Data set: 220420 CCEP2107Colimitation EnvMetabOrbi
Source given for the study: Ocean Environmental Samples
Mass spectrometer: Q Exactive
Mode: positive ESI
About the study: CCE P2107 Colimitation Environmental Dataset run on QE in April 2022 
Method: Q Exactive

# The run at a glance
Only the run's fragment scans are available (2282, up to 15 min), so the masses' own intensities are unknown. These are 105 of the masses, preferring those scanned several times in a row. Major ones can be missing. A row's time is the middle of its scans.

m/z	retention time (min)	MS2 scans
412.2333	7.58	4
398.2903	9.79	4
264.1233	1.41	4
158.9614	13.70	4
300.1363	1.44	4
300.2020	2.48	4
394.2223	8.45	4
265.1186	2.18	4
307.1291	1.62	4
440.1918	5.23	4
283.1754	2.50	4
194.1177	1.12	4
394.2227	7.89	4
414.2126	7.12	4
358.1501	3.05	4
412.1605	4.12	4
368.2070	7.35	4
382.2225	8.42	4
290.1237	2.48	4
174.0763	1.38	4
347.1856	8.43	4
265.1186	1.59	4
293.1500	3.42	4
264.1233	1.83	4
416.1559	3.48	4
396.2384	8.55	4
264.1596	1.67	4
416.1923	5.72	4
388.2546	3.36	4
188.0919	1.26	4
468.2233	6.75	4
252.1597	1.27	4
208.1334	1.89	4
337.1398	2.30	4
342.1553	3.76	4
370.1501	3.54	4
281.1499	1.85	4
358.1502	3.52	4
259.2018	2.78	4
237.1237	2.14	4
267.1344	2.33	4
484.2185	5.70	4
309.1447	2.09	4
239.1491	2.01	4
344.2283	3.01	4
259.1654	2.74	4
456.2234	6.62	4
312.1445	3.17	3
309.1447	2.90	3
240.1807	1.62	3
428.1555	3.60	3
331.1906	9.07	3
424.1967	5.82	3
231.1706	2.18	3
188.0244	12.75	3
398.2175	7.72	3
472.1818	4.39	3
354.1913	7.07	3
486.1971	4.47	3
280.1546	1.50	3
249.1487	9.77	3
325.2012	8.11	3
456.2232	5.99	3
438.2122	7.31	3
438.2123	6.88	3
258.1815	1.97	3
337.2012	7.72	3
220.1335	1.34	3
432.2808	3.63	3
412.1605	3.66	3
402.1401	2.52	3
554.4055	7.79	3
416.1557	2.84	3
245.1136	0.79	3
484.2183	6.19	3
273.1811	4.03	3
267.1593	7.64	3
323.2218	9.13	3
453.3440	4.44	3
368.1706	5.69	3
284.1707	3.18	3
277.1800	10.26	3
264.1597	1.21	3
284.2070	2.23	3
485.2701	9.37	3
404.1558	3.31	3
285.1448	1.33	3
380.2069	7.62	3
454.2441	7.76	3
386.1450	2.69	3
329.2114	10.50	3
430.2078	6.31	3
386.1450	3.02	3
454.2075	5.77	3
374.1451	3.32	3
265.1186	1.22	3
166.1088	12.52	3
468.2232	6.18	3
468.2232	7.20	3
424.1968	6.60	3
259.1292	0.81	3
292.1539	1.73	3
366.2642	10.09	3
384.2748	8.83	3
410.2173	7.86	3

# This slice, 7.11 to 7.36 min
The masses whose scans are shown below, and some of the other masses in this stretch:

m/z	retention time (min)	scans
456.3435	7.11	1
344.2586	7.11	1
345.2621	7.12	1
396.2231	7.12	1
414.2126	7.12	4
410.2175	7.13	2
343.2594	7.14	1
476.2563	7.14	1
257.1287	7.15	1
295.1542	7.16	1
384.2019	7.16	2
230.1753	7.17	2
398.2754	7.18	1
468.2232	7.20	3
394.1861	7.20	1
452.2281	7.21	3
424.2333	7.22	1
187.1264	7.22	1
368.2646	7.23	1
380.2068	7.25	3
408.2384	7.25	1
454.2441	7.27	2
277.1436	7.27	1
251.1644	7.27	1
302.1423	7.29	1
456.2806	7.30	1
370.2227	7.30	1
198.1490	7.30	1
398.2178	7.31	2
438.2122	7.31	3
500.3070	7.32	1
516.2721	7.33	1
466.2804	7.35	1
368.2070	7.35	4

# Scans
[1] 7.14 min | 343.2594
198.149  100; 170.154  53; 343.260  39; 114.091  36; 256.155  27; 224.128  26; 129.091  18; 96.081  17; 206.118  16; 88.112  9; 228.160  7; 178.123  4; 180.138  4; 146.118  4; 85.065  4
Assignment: C18H35N2O4+; most likely C18H34N2O4 as [M+H]+. No structure assigned.
Possible structures for C18H34N2O4 [M+H]+ (probability): CCCCCNC(=O)CCCCC(=O)NCCCCCC(=O)OC (in silico), p=0.18; something else, p=0.82
Peak formulas, by exact mass: 343.260 precursor; 256.155 C13H22NO4+ (loss of C5H13N); 228.160 C12H22NO3+ (loss of C6H13NO); 198.149 C11H20NO2+ (loss of C7H15NO2); 180.138 C11H18NO+ (loss of C7H17NO3); 178.123 C11H16NO+; 170.154 C10H20NO+ (loss of C8H15NO3); 146.118 C7H16NO2+ (loss of C11H19NO2); 129.091 C7H13O2+; 114.091 C6H12NO+; 96.081 C6H10N+; 88.112 C5H14N+; 85.065 C5H9O+

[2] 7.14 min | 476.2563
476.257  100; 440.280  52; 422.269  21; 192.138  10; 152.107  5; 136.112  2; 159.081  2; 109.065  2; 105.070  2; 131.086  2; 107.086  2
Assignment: Losses from the precursor: HCl to 440.280. Small ions: 152.107 C9H14NO+.

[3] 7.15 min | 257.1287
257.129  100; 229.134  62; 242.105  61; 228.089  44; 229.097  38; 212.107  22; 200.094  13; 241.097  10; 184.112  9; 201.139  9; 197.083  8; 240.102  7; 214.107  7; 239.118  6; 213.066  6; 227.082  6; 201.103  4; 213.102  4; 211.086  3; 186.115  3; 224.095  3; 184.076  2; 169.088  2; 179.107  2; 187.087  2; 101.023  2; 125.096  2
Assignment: Ion formula C15H17N2O2+; adduct and structure open.
Peak formulas, by exact mass: 257.129 precursor; 242.105 C14H14N2O2+•; 241.097 C14H13N2O2+ (loss of CH4); 240.102 C15H14NO2+ (loss of NH3); 239.118 C15H15N2O+ (loss of H2O); 229.134 C14H17N2O+ (loss of CO); 229.097 C13H13N2O2+ (loss of C2H4); 228.089 C13H12N2O2+•; 227.082 C13H11N2O2+ (loss of C2H6); 213.102 C13H13N2O+ (loss of C2H4O); 213.066 C12H9N2O2+ (loss of C3H8); 212.107 C14H14NO+ (loss of CH3NO); 211.086 C13H11N2O+ (loss of C2H6O); 201.139 C13H17N2+ (loss of C2O2); 201.103 C12H13N2O+ (loss of C3H4O); 200.094 C12H12N2O+•; 197.083 C13H11NO+•; 184.112 C13H14N+ (loss of C2H3NO2)

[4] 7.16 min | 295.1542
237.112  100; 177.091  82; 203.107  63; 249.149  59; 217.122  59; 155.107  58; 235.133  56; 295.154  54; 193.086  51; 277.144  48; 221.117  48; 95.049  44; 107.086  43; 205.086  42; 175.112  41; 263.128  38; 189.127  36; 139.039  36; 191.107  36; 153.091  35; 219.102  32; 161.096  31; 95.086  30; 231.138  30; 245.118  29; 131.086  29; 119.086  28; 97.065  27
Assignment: C16H23O5+; most likely C16H22O5 as [M+H]+. No structure assigned.
Peak formulas, by exact mass: 295.154 precursor; 277.144 C16H21O4+ (loss of H2O); 263.128 C15H19O4+ (loss of CH4O); 249.149 C15H21O3+ (loss of CH2O2); 245.118 C15H17O3+; 237.112 C13H17O4+ (loss of C3H6O); 235.133 C14H19O3+ (loss of C2H4O2); 231.138 C15H19O2+ (loss of CH2O2 + H2O); 221.117 C13H17O3+ (loss of C3H6O2); 219.102 C13H15O3+ (loss of C3H8O2); 217.122 C14H17O2+ (loss of C2H6O3); 205.086 C12H13O3+ (loss of C4H10O2); 203.107 C13H15O2+ (loss of C3H8O3); 193.086 C11H13O3+ (loss of C5H10O2); 191.107 C12H15O2+ (loss of C4H8O3); 189.127 C13H17O+ (loss of C3H6O4); 177.091 C11H13O2+ (loss of C5H10O3); 175.112 C12H15O+ (loss of C4H8O4); 161.096 C11H13O+ (loss of C5H10O4); 155.107 C9H15O2+ (loss of C7H8O3); 153.091 C9H13O2+ (loss of C7H10O3); 139.039 C7H7O3+ (loss of C9H16O2); 131.086 C10H11+ (loss of C6H12O5); 119.086 C9H11+ (loss of C7H12O5); 107.086 C8H11+ (loss of C8H12O5); 97.065 C6H9O+ (loss of C10H14O4); 95.086 C7H11+; 95.049 C6H7O+

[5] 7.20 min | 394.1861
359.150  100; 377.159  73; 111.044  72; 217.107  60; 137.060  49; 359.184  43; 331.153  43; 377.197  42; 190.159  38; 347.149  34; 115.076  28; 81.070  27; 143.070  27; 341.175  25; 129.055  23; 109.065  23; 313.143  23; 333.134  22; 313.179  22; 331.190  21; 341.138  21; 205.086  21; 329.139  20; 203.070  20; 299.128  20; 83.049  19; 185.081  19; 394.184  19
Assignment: Ion formula C20H28NO7+; adduct and structure open.
Peak formulas, by exact mass: 394.184 precursor; 359.150 C20H23O6+ (loss of H2O + NH3); 347.149 C19H23O6+ (loss of CH5NO); 341.138 C20H21O5+ (loss of 2 H2O + NH3); 333.134 C18H21O6+ (loss of C2H7NO); 331.153 C19H23O5+ (loss of CH5NO2); 329.139 C19H21O5+; 313.143 C19H21O4+; 299.128 C18H19O4+; 217.107 C10H17O5+ (loss of C10H11NO2); 205.086 C12H13O3+ (loss of C8H15NO4); 203.070 C12H11O3+ (loss of C8H17NO4); 190.159 C13H20N+; 185.081 C9H13O4+; 143.070 C7H11O3+; 137.060 C8H9O2+; 129.055 C6H9O3+; 115.076 C6H11O2+; 111.044 C6H7O2+; 109.065 C7H9O+; 83.049 C5H7O+; 81.070 C6H9+

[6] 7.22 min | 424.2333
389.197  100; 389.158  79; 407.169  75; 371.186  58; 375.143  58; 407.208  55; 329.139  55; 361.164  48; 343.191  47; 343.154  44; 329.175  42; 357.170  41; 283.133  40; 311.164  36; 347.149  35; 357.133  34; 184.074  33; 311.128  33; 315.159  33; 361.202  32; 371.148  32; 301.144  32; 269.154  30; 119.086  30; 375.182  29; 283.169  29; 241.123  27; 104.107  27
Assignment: Losses from the precursor: NH3 to 407.208, H2O + NH3 to 389.197. Small ions: 119.086 C9H11+, 104.107 C5H14NO+.

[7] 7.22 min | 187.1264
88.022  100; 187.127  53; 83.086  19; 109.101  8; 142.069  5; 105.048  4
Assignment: Likely 3-cyclohexyl-1,1-dimethylthiourea, CN(C)C(=S)NC1CCCCC1 (C9H18N2S, [M+H]+).
Possible structures for C9H18N2S [M+H]+ (probability): 3-cyclohexyl-1,1-dimethylthiourea, CN(C)C(=S)NC1CCCCC1, p=0.75; something else, p=0.25
Peak formulas, by exact mass: 187.127 precursor; 142.069 C7H12NS+ (loss of C2H7N); 109.101 C8H13+ (loss of CH6N2S); 88.022 C3H6NS+ (loss of C6H13N); 83.086 C6H11+ (piece *C1CCCCC1)

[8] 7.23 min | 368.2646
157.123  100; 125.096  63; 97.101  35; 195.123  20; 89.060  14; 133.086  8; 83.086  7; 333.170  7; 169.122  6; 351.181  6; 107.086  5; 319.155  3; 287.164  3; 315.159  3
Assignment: C17H38NO7+; most likely C17H34O7 as [M+NH4]+. No structure assigned.
Peak formulas, by exact mass: 195.123 C8H19O5+ (loss of C9H19NO2); 169.122 C10H17O2+; 157.123 C9H17O2+; 125.096 C8H13O+; 107.086 C8H11+; 97.101 C7H13+; 89.060 C4H9O2+; 83.086 C6H11+

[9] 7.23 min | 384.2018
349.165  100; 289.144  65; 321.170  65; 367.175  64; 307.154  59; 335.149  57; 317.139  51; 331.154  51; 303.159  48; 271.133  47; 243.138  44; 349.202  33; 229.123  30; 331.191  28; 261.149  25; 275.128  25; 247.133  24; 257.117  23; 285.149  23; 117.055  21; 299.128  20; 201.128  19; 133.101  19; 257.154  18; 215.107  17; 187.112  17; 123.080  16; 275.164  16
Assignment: C19H30NO7+; most likely C19H26O7 as [M+NH4]+. No structure assigned.
Peak formulas, by exact mass: 367.175 C19H27O7+ (loss of NH3); 349.165 C19H25O6+ (loss of H2O + NH3); 335.149 C18H23O6+; 331.154 C19H23O5+ (loss of 2 H2O + NH3); 321.170 C18H25O5+ (loss of CH5NO2); 317.139 C18H21O5+; 307.154 C17H23O5+ (loss of C2H7NO2); 303.159 C18H23O4+; 299.128 C18H19O4+; 289.144 C17H21O4+; 285.149 C18H21O3+; 275.164 C17H23O3+ (loss of C2H7NO4); 275.128 C16H19O4+; 271.133 C17H19O3+; 261.149 C16H21O3+ (loss of C3H9NO4); 257.154 C17H21O2+; 257.117 C16H17O3+; 247.133 C15H19O3+ (loss of C4H11NO4); 243.138 C16H19O2+; 201.128 C14H17O+ (loss of C5H13NO6); 187.112 C13H15O+ (loss of C6H15NO6); 123.080 C8H11O+; 117.055 C5H9O3+

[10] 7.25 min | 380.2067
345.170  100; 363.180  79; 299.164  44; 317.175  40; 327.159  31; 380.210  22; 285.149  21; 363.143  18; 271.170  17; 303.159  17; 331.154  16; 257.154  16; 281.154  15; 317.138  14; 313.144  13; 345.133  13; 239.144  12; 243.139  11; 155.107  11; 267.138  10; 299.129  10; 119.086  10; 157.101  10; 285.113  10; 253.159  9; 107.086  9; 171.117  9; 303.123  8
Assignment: C20H30NO6+; most likely C20H26O6 as [M+NH4]+. No structure assigned.
Peak formulas, by exact mass: 380.210 precursor; 363.180 C20H27O6+ (loss of NH3); 345.170 C20H25O5+ (loss of H2O + NH3); 331.154 C19H23O5+; 327.159 C20H23O4+ (loss of 2 H2O + NH3); 317.175 C19H25O4+ (loss of CH5NO2); 317.138 C18H21O5+; 313.144 C19H21O4+; 303.159 C18H23O4+ (loss of C2H7NO2); 303.123 C17H19O5+; 299.164 C19H23O3+; 299.129 C18H19O4+; 285.149 C18H21O3+; 285.113 C17H17O4+; 281.154 C19H21O2+; 271.170 C18H23O2+ (loss of C2H7NO4); 267.138 C18H19O2+; 257.154 C17H21O2+ (loss of C3H9NO4); 253.159 C18H21O+; 243.139 C16H19O2+ (loss of C4H11NO4); 239.144 C17H19O+; 171.117 C13H15+; 157.101 C12H13+; 155.107 C9H15O2+; 119.086 C9H11+; 107.086 C8H11+

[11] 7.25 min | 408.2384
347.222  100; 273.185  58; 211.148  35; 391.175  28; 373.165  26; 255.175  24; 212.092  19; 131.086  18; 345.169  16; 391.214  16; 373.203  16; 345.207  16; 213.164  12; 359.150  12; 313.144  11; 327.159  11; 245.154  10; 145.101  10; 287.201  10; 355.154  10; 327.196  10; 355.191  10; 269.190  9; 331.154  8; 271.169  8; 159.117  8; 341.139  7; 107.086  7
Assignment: C22H34NO6+; most likely C22H30O6 as [M+NH4]+. No structure assigned.
Peak formulas, by exact mass: 355.191 C22H27O4+ (loss of 2 H2O + NH3); 347.222 C21H31O4+ (loss of CH3NO2); 345.207 C21H29O4+ (loss of CH5NO2); 345.169 C20H25O5+; 331.154 C19H23O5+; 327.196 C21H27O3+; 327.159 C20H23O4+; 313.144 C19H21O4+; 287.201 C19H27O2+ (loss of C3H7NO4); 273.185 C18H25O2+ (loss of C4H9NO4); 271.169 C18H23O2+ (loss of C4H11NO4); 269.190 C19H25O+ (loss of C3H9NO5); 255.175 C18H23O+ (loss of C4H11NO5); 245.154 C16H21O2+ (loss of C6H13NO4); 213.164 C16H21+ (loss of C6H13NO6); 212.092 C10H14NO4+ (loss of C12H20O2); 211.148 C16H19+ (loss of C6H15NO6); 159.117 C12H15+; 145.101 C11H13+; 131.086 C10H11+; 107.086 C8H11+

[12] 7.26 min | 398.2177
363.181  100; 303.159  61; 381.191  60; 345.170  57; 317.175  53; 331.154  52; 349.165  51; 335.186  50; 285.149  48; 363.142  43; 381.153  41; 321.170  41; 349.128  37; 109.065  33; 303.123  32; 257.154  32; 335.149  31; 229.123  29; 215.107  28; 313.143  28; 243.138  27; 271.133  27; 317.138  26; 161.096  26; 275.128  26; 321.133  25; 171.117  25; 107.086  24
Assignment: Ion formula C20H32NO7+; adduct and structure open.
Peak formulas, by exact mass: 381.191 C20H29O7+ (loss of NH3); 363.181 C20H27O6+ (loss of H2O + NH3); 349.165 C19H25O6+; 345.170 C20H25O5+ (loss of 2 H2O + NH3); 335.186 C19H27O5+ (loss of CH5NO2); 335.149 C18H23O6+; 331.154 C19H23O5+; 321.170 C18H25O5+ (loss of C2H7NO2); 321.133 C17H21O6+; 317.175 C19H25O4+; 317.138 C18H21O5+; 313.143 C19H21O4+; 303.159 C18H23O4+; 303.123 C17H19O5+; 285.149 C18H21O3+; 271.133 C17H19O3+; 257.154 C17H21O2+; 215.107 C14H15O2+; 171.117 C13H15+; 161.096 C11H13O+; 109.065 C7H9O+; 107.086 C8H11+

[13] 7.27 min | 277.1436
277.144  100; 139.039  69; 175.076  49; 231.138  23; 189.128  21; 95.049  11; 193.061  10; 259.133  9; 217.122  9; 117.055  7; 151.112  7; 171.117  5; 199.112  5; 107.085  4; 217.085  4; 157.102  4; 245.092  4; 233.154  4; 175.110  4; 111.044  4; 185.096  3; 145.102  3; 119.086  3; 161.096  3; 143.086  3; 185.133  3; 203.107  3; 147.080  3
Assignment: Ion formula C16H21O4+; adduct and structure open.
Peak formulas, by exact mass: 277.144 precursor; 259.133 C16H19O3+ (loss of H2O); 233.154 C15H21O2+ (loss of CO2); 231.138 C15H19O2+ (loss of CH2O2); 217.122 C14H17O2+ (loss of C2H4O2); 217.085 C13H13O3+ (loss of C3H8O); 203.107 C13H15O2+ (loss of C3H6O2); 199.112 C14H15O+ (loss of C2H6O3); 189.128 C13H17O+ (loss of C3H4O3); 185.133 C14H17+ (loss of C2H4O4); 185.096 C13H13O+ (loss of C3H8O3); 175.076 C11H11O2+ (loss of C5H10O2); 171.117 C13H15+ (loss of C3H6O4); 161.096 C11H13O+ (loss of C5H8O3); 157.102 C12H13+ (loss of C4H8O4); 151.112 C10H15O+ (loss of C6H6O3); 147.080 C10H11O+ (loss of C6H10O3); 145.102 C11H13+ (loss of C5H8O4); 143.086 C11H11+ (loss of C5H10O4); 139.039 C7H7O3+ (loss of C9H14O); 119.086 C9H11+ (loss of C7H10O4); 117.055 C5H9O3+ (loss of C11H12O); 111.044 C6H7O2+ (loss of C10H14O2); 107.085 C8H11+ (loss of C8H10O4); 95.049 C6H7O+ (loss of C10H14O3)

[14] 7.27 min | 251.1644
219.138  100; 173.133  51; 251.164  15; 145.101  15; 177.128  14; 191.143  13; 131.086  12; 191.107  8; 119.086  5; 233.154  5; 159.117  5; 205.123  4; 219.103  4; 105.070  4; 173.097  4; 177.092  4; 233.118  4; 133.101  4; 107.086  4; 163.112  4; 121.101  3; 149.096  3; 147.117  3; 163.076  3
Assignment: C15H23O3+; most likely C15H22O3 as [M+H]+. No structure assigned.
Peak formulas, by exact mass: 251.164 precursor; 233.154 C15H21O2+ (loss of H2O); 219.138 C14H19O2+ (loss of CH4O); 205.123 C13H17O2+ (loss of C2H6O); 191.143 C13H19O+ (loss of C2H4O2); 191.107 C12H15O2+ (loss of C3H8O); 177.128 C12H17O+ (loss of C3H6O2); 177.092 C11H13O2+ (loss of C4H10O); 173.133 C13H17+ (loss of C2H6O3); 173.097 C12H13O+; 159.117 C12H15+ (loss of C3H8O3); 145.101 C11H13+ (loss of C4H10O3); 131.086 C10H11+ (loss of C5H12O3); 119.086 C9H11+ (loss of C6H12O3); 105.070 C8H9+ (loss of C7H14O3)

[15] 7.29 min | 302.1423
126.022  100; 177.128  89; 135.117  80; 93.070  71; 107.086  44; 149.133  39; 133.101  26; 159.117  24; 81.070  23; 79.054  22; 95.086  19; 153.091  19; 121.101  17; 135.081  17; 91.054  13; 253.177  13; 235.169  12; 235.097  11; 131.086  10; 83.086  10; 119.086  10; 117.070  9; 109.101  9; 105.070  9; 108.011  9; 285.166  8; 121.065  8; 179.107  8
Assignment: Ion formula C14H24NO4S+; adduct and structure open.
Peak formulas, by exact mass: 179.107 C11H15O2+ (loss of C3H9NO2S); 177.128 C12H17O+ (loss of C2H7NO3S); 159.117 C12H15+; 153.091 C9H13O2+ (loss of C5H11NO2S); 149.133 C11H17+ (loss of C3H7NO4S); 135.117 C10H15+ (loss of C4H9NO4S); 135.081 C9H11O+ (loss of C5H13NO3S); 131.086 C10H11+; 126.022 C2H8NO3S+ (loss of C12H16O); 121.101 C9H13+ (loss of C5H11NO4S); 121.065 C8H9O+ (loss of C6H15NO3S); 119.086 C9H11+ (loss of C5H13NO4S); 117.070 C9H9+; 109.101 C8H13+ (loss of C6H11NO4S); 108.011 C2H6NO2S+ (loss of C12H18O2); 107.086 C8H11+ (loss of C6H13NO4S); 105.070 C8H9+ (loss of C6H15NO4S); 95.086 C7H11+; 93.070 C7H9+; 91.054 C7H7+; 83.086 C6H11+; 81.070 C6H9+; 79.054 C6H7+

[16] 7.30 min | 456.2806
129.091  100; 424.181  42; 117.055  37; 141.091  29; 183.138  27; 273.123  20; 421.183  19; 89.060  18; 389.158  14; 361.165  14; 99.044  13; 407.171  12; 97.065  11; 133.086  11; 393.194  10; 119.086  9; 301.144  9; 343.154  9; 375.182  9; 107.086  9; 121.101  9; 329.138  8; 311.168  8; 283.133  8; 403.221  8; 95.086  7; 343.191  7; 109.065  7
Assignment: C20H42NO10+; most likely C20H38O10 as [M+NH4]+. No structure assigned. This scan alone may not settle the call.
Peak formulas, by exact mass: 183.138 C11H19O2+; 141.091 C8H13O2+; 129.091 C7H13O2+; 121.101 C9H13+; 119.086 C9H11+; 117.055 C5H9O3+; 109.065 C7H9O+; 107.086 C8H11+; 99.044 C5H7O2+; 97.065 C6H9O+; 95.086 C7H11+; 89.060 C4H9O2+

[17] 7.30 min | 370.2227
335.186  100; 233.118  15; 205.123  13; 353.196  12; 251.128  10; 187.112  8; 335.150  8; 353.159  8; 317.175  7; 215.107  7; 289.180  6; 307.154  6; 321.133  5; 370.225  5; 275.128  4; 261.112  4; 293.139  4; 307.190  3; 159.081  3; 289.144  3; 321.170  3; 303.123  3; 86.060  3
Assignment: C19H32NO6+; most likely C19H28O6 as [M+NH4]+. No structure assigned.
Peak formulas, by exact mass: 370.225 precursor; 353.196 C19H29O6+ (loss of NH3); 335.186 C19H27O5+ (loss of H2O + NH3); 317.175 C19H25O4+ (loss of 2 H2O + NH3); 307.154 C17H23O5+; 289.180 C18H25O3+; 275.128 C16H19O4+; 251.128 C14H19O4+ (loss of C5H13NO2); 205.123 C13H17O2+ (loss of C6H15NO4); 187.112 C13H15O+

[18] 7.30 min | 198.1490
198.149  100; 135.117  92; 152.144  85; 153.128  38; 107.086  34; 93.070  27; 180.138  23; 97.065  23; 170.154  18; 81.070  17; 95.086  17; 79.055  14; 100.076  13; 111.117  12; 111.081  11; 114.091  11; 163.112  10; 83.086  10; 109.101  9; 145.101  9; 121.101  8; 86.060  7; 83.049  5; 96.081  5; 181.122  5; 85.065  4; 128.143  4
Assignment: Ion formula C11H20NO2+; adduct and structure open.
Peak formulas, by exact mass: 198.149 precursor; 181.122 C11H17O2+ (loss of NH3); 180.138 C11H18NO+ (loss of H2O); 170.154 C10H20NO+ (loss of CO); 163.112 C11H15O+ (loss of H2O + NH3); 153.128 C10H17O+ (loss of CH3NO); 152.144 C10H18N+ (loss of CH2O2); 145.101 C11H13+ (loss of 2 H2O + NH3); 135.117 C10H15+ (loss of CH5NO2); 128.143 C8H18N+ (loss of C3H2O2); 121.101 C9H13+ (loss of C2H7NO2); 114.091 C6H12NO+ (loss of C5H8O); 111.117 C8H15+ (loss of C3H5NO2); 111.081 C7H11O+ (loss of C4H9NO); 109.101 C8H13+ (loss of C3H7NO2); 107.086 C8H11+ (loss of C3H9NO2); 100.076 C5H10NO+ (loss of C6H10O); 97.065 C6H9O+ (loss of C5H11NO); 96.081 C6H10N+ (loss of C5H10O2); 95.086 C7H11+ (loss of C4H9NO2); 93.070 C7H9+ (loss of C4H11NO2); 86.060 C4H8NO+ (loss of C7H12O); 85.065 C5H9O+ (loss of C6H11NO); 83.086 C6H11+ (loss of C5H9NO2); 83.049 C5H7O+ (loss of C6H13NO); 81.070 C6H9+ (loss of C5H11NO2); 79.055 C6H7+ (loss of C5H13NO2)

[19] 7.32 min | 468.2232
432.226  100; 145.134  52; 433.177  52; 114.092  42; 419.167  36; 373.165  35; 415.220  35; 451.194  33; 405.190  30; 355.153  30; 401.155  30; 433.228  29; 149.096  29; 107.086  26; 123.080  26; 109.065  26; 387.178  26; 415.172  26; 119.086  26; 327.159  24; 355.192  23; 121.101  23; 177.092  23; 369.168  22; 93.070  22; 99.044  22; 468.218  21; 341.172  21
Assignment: Ion formula C23H34NO9+; adduct and structure open.
Peak formulas, by exact mass: 468.218 precursor; 415.220 C20H33NO8+•; 405.190 C22H29O7+ (loss of CH5NO2); 373.165 C21H25O6+; 355.153 C21H23O5+; 327.159 C20H23O4+; 177.092 C11H13O2+; 149.096 C10H13O+; 123.080 C8H11O+; 121.101 C9H13+; 119.086 C9H11+; 109.065 C7H9O+; 107.086 C8H11+; 99.044 C5H7O2+; 93.070 C7H9+

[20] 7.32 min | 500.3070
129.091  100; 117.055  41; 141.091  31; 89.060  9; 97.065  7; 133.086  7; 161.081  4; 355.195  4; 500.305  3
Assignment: C22H46NO11+; most likely C22H42O11 as [M+NH4]+. No structure assigned. Likely class: Carboxylic acids and derivatives.
Peak formulas, by exact mass: 500.305 precursor; 161.081 C7H13O4+; 141.091 C8H13O2+; 129.091 C7H13O2+; 117.055 C5H9O3+; 97.065 C6H9O+; 89.060 C4H9O2+

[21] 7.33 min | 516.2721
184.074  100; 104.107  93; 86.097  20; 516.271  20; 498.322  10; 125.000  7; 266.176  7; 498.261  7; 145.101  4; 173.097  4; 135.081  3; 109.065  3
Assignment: Tentatively the lipid LPC 17:5;O (C25H42NO8P, [M+H]+).
Peak formulas, by exact mass: 516.271 precursor; 498.261 C25H41NO7P+ (loss of H2O); 266.176 C15H24NO3+; 184.074 C5H15NO4P+; 145.101 C11H13+; 125.000 C2H6O4P+; 104.107 C5H14NO+; 86.097 C5H12N+

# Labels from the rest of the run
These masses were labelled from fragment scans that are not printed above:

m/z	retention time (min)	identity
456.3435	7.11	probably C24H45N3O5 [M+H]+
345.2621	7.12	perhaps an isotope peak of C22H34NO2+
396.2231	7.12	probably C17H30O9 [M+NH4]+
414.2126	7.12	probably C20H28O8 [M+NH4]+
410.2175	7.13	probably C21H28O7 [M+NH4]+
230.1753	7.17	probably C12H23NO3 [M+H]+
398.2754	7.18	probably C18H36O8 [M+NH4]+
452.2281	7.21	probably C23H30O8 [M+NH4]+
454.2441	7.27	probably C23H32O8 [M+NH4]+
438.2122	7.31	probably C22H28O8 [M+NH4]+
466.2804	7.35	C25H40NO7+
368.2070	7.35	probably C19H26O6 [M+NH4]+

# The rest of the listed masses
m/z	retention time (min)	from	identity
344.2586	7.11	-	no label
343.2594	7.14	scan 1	probably C18H34N2O4 [M+H]+
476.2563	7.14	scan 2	no label
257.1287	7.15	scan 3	C15H17N2O2+
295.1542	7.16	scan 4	probably C16H22O5 [M+H]+
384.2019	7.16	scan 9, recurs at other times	probably C19H26O7 [M+NH4]+ (perhaps background, or a peak's tail)
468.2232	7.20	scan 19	C23H34NO9+
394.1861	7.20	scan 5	C20H28NO7+
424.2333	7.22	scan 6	no label
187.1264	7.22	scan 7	likely 3-cyclohexyl-1,1-dimethylthiourea, C9H18N2S [M+H]+
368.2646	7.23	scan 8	probably C17H34O7 [M+NH4]+, in a PEG-type series, so probably a contaminant
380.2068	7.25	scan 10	probably C20H26O6 [M+NH4]+
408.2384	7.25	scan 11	probably C22H30O6 [M+NH4]+
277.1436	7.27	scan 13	C16H21O4+
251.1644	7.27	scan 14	probably C15H22O3 [M+H]+
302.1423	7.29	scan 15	C14H24NO4S+
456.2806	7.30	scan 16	probably C20H38O10 [M+NH4]+, in a PEG-type series, so probably a contaminant
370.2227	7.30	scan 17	probably C19H28O6 [M+NH4]+
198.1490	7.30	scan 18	C11H20NO2+
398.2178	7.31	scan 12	C20H32NO7+
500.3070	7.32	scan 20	probably C22H42O11 [M+NH4]+, in a PEG-type series, so probably a contaminant
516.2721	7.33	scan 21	tentatively LPC 17:5;O, C25H42NO8P [M+H]+